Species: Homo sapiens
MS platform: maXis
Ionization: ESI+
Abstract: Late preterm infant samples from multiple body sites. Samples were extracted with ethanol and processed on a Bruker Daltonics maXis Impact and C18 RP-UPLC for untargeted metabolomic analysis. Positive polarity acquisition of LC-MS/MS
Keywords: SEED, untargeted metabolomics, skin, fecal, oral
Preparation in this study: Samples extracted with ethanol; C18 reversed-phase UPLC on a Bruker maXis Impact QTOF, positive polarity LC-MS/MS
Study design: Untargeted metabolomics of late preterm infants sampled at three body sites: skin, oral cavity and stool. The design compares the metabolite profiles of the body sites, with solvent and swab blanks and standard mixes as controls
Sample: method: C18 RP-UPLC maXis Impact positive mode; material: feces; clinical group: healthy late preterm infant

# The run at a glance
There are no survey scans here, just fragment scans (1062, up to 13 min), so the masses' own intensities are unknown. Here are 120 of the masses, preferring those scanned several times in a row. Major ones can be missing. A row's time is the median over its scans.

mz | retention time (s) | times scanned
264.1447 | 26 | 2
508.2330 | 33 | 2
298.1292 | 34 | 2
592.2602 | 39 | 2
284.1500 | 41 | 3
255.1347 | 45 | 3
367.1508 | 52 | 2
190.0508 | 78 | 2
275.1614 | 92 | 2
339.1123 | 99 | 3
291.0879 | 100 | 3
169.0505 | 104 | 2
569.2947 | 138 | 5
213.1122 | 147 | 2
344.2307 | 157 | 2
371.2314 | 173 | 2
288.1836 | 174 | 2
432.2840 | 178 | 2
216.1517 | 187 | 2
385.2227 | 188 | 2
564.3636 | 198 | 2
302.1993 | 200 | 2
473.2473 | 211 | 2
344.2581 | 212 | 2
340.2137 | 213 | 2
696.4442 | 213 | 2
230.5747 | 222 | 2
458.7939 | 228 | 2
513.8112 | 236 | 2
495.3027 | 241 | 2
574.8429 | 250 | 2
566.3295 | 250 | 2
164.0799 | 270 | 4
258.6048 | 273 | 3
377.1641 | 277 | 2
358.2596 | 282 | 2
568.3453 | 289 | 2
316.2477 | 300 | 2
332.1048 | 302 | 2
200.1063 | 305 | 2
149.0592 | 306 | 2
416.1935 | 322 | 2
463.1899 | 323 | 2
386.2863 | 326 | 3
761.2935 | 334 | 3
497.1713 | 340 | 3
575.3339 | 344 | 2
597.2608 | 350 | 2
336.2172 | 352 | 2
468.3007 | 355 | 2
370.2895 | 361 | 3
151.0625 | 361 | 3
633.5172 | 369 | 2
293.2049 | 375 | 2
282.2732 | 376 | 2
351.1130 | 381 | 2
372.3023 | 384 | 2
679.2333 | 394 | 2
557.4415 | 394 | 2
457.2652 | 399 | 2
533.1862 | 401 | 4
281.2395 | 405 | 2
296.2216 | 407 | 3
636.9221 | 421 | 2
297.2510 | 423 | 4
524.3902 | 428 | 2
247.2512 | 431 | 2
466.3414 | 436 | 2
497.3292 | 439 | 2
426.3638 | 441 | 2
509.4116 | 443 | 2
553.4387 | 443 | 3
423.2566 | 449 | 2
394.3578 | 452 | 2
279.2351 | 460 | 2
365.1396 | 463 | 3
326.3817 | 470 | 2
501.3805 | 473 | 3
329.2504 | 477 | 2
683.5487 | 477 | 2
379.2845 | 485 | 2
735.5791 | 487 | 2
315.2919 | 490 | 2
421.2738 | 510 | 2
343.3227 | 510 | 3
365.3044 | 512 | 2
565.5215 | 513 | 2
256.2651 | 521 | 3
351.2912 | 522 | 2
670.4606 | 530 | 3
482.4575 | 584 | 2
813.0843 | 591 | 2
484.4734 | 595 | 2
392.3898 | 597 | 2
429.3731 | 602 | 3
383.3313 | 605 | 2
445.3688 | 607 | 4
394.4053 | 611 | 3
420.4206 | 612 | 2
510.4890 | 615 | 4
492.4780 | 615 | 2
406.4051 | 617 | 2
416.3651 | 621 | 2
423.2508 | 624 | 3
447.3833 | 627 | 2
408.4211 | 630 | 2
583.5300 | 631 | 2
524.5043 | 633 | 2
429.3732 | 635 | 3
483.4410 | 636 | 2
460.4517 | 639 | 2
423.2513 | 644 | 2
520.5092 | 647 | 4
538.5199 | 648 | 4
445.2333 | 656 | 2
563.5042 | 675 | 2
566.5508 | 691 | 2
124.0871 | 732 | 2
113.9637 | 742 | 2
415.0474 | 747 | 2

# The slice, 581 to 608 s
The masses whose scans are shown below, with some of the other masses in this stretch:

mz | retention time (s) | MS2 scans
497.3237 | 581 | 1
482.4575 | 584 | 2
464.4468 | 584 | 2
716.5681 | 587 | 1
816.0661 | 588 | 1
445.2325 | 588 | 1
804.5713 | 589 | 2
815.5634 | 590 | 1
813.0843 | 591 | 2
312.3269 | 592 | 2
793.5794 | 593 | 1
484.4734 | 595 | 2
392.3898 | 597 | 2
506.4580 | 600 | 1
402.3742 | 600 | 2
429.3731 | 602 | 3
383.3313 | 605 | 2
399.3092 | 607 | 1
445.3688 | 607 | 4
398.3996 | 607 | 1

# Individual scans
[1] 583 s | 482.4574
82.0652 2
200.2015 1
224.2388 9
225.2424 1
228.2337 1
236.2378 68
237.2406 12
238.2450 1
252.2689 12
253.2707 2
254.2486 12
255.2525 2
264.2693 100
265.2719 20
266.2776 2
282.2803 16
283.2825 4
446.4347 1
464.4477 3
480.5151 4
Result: Fragment formulas: 282.2803 C18H36NO+, 264.2693 C18H34N+, 236.2378 C16H30N+. ceramide; Cer 30:1;O2; C30H59NO3; [M+H]+. Sum composition; the individual chains are not resolved.

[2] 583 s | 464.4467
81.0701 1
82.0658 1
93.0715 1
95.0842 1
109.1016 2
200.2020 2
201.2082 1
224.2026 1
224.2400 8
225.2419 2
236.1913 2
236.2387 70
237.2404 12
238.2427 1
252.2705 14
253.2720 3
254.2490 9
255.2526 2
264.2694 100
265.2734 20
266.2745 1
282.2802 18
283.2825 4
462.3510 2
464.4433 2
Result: Elutes with scan 1, and together they fit one molecule, C30H59NO3, as [M+H]+ there and [M+H-H2O]+ here. Lipid: Cer 30:1;O2 (C30H59NO3, [M+H-H2O]+). Sum composition; the individual chains are not resolved.

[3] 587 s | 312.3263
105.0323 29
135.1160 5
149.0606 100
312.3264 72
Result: Tentative composition C20H42NO+. The call may need more than this one scan.

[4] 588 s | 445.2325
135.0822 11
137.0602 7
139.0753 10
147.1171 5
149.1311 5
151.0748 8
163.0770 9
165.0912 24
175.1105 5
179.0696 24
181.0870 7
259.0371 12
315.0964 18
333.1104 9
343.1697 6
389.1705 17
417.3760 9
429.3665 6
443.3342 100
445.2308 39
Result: Precursor loses C4H8 to 389.1705. Tentative composition C20H39NaO7P+. (p = 0.90)

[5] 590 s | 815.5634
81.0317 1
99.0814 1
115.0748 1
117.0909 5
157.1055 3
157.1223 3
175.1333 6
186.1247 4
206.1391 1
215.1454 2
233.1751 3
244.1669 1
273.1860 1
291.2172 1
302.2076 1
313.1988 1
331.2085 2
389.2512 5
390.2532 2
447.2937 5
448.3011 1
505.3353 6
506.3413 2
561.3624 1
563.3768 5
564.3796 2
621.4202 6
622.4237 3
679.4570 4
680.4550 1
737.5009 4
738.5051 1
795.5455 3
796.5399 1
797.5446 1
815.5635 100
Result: Tentative composition C46H81NaO8P+. Another ion of the same compound would help confirm this. (p = 0.67)

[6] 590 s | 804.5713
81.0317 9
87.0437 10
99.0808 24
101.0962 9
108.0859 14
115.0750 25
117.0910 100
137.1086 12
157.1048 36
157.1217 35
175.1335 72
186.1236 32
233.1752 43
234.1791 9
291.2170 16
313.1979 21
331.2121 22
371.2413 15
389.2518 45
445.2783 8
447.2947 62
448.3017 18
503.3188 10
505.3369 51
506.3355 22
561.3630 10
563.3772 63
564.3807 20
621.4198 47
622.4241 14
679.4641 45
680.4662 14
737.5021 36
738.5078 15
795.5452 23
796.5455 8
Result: By mass alone: 137.1086 C8H13N2+, 87.0437 C4H7O2+.

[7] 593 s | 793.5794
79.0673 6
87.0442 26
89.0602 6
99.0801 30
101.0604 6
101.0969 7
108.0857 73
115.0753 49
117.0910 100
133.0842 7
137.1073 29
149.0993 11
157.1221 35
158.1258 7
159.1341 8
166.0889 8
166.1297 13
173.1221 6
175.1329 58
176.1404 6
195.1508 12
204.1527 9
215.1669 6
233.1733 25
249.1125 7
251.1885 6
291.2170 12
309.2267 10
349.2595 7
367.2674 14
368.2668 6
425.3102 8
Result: Tentative composition C46H82O8P+. Another ion of the same compound would help confirm this. (p = 0.77)

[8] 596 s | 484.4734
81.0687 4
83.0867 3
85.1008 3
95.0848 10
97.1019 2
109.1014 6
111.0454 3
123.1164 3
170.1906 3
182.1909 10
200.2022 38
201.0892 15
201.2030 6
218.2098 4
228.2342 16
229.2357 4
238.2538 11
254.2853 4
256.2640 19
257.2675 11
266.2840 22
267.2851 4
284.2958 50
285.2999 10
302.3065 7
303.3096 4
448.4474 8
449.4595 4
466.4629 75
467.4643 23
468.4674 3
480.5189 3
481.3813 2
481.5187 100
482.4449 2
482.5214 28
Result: Precursor loses H2O to 466.4629. The ion is C30H62NO3+. (p = 1.00)

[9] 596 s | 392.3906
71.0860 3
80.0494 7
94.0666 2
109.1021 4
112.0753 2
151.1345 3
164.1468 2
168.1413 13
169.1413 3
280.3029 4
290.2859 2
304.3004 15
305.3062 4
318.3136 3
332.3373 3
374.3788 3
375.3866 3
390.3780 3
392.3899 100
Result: Precursor loses H2O to 374.3788. Likely formula C26H49NO ([M+H]+, ion C26H50NO+). (p = 0.90)

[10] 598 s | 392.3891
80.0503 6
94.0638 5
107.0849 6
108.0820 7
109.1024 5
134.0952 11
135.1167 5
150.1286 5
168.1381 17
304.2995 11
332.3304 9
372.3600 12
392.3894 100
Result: Likely formula C26H49NO ([M+H]+, ion C26H50NO+). This scan alone may not settle the call. (p = 0.86)

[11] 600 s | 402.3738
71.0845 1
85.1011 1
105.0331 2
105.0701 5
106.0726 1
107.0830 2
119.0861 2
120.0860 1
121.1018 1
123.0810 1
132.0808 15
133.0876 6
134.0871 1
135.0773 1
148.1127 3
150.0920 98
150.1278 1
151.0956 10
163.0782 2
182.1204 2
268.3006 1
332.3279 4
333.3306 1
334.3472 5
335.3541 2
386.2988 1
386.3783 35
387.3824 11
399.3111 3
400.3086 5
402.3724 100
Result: Fragment formulas: 334.3472 C23H44N+, 150.0920 C9H12NO+, 132.0808 C9H10N+, 105.0701 C8H9+. Likely formula C27H47NO ([M+H]+, ion C27H48NO+). (p = 0.74).
Structure candidates for C27H47NO [M+H]+, most likely first:
N-octadecyl-3-phenylpropanamide, CCCCCCCCCCCCCCCCCCNC(=O)CCc1ccccc1, p=18%
CCCCCCCCCCCCCCCCCCNC(=O)c1ccc(CC)cc1 (in silico), p=11%
not listed, p=71%

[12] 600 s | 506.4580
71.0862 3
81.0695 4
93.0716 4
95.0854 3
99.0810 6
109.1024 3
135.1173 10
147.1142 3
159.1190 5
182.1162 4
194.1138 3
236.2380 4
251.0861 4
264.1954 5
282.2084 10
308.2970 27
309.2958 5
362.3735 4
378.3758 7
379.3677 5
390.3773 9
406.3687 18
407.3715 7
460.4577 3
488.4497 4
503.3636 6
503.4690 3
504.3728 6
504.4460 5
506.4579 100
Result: Precursor loses H2O to 488.4497. A weak lead: Cer 30:0;O2, C30H61NO3, [M+Na]+. Another ion of the same compound would help confirm this. (p = 0.57)

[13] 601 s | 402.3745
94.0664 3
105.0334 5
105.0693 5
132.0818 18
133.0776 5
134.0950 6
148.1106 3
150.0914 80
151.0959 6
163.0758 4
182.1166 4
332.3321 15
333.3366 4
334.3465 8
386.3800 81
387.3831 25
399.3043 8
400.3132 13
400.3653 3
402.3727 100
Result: Tentative composition C27H48NO+. This scan alone may not settle the call.

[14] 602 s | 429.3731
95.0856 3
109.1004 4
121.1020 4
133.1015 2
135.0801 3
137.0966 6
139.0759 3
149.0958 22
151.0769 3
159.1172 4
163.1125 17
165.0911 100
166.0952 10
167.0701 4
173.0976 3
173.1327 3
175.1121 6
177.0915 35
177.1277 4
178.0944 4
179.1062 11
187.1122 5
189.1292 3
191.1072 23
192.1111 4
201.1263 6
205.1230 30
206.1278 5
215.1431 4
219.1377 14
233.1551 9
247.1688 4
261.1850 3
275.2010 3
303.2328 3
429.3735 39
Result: Fragment formulas: 205.1230 C13H17O2+, 177.0915 C11H13O2+, 165.0911 C10H13O2+. Likely formula C29H48O2 ([M+H]+, ion C29H49O2+). (p = 0.72) Class: Prenol lipids.

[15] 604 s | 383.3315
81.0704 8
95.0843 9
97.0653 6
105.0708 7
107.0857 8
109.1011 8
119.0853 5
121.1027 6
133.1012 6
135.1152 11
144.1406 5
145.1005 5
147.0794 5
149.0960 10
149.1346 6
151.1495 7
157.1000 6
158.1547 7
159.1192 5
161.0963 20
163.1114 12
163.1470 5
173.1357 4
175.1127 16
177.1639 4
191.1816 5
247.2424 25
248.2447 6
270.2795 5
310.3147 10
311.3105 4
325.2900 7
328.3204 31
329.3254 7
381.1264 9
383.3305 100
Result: Tentatively CC(C)CCCC(C)C1CCC2C3=CC=C4CC(=O)CCC4(C)C3CCC21C (C27H42O, [M+H]+). (p = 0.62). Class: Steroids and steroid derivatives.
Structure candidates for C27H42O [M+H]+, most likely first:
CC(C)CCCC(C)C1CCC2C3=CC=C4CC(=O)CCC4(C)C3CCC21C, p=62%
3,5-cholestadien-7-one, CC(C)CCCC(C)C1CCC2C3C(=O)C=C4C=CCCC4(C)C3CCC12C, p=10%
not listed, p=28%

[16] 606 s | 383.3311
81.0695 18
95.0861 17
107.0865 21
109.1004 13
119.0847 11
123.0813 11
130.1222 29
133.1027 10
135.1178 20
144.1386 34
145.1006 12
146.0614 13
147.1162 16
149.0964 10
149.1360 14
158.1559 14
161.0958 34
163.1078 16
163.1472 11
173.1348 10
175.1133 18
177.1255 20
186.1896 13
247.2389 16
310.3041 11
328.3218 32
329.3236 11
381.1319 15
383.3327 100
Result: Peaks explained: 161.0958 C11H13O+, 135.1178 C10H15+, 107.0865 C8H11+. Tentative composition C27H43O+.

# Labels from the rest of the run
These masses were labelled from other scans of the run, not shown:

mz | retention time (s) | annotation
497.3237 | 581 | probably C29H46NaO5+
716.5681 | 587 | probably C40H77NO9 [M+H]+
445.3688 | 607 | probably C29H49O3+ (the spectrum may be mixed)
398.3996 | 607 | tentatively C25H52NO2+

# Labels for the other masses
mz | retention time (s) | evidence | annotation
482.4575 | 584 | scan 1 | Cer 30:1;O2, C30H59NO3 [M+H]+
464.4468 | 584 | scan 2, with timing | probably [M+H-H2O]+ of the molecule that gives 482.4575 (Cer 30:1;O2)
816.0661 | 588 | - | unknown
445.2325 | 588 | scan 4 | tentatively C20H39NaO7P+
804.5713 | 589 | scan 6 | unknown
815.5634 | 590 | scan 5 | tentatively C46H81NaO8P+
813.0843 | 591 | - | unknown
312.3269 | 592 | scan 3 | tentatively C20H42NO+
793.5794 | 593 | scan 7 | tentatively C46H82O8P+
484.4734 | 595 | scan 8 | C30H62NO3+
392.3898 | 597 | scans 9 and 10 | probably C26H49NO [M+H]+
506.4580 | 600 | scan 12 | tentatively Cer 30:0;O2, C30H61NO3 [M+Na]+
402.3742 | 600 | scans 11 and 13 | probably C27H47NO [M+H]+
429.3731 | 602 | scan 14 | probably C29H48O2 [M+H]+
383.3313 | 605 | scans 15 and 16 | tentatively CC(C)CCCC(C)C1CCC2C3=CC=C4CC(=O)CCC4(C)C3CCC21C, C27H42O [M+H]+
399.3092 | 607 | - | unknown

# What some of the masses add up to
- At 584 s, 2 masses probably come from one molecule, Cer 30:1;O2 (C30H59NO3): 482.4575 [M+H]+ and 464.4468 [M+H-H2O]+.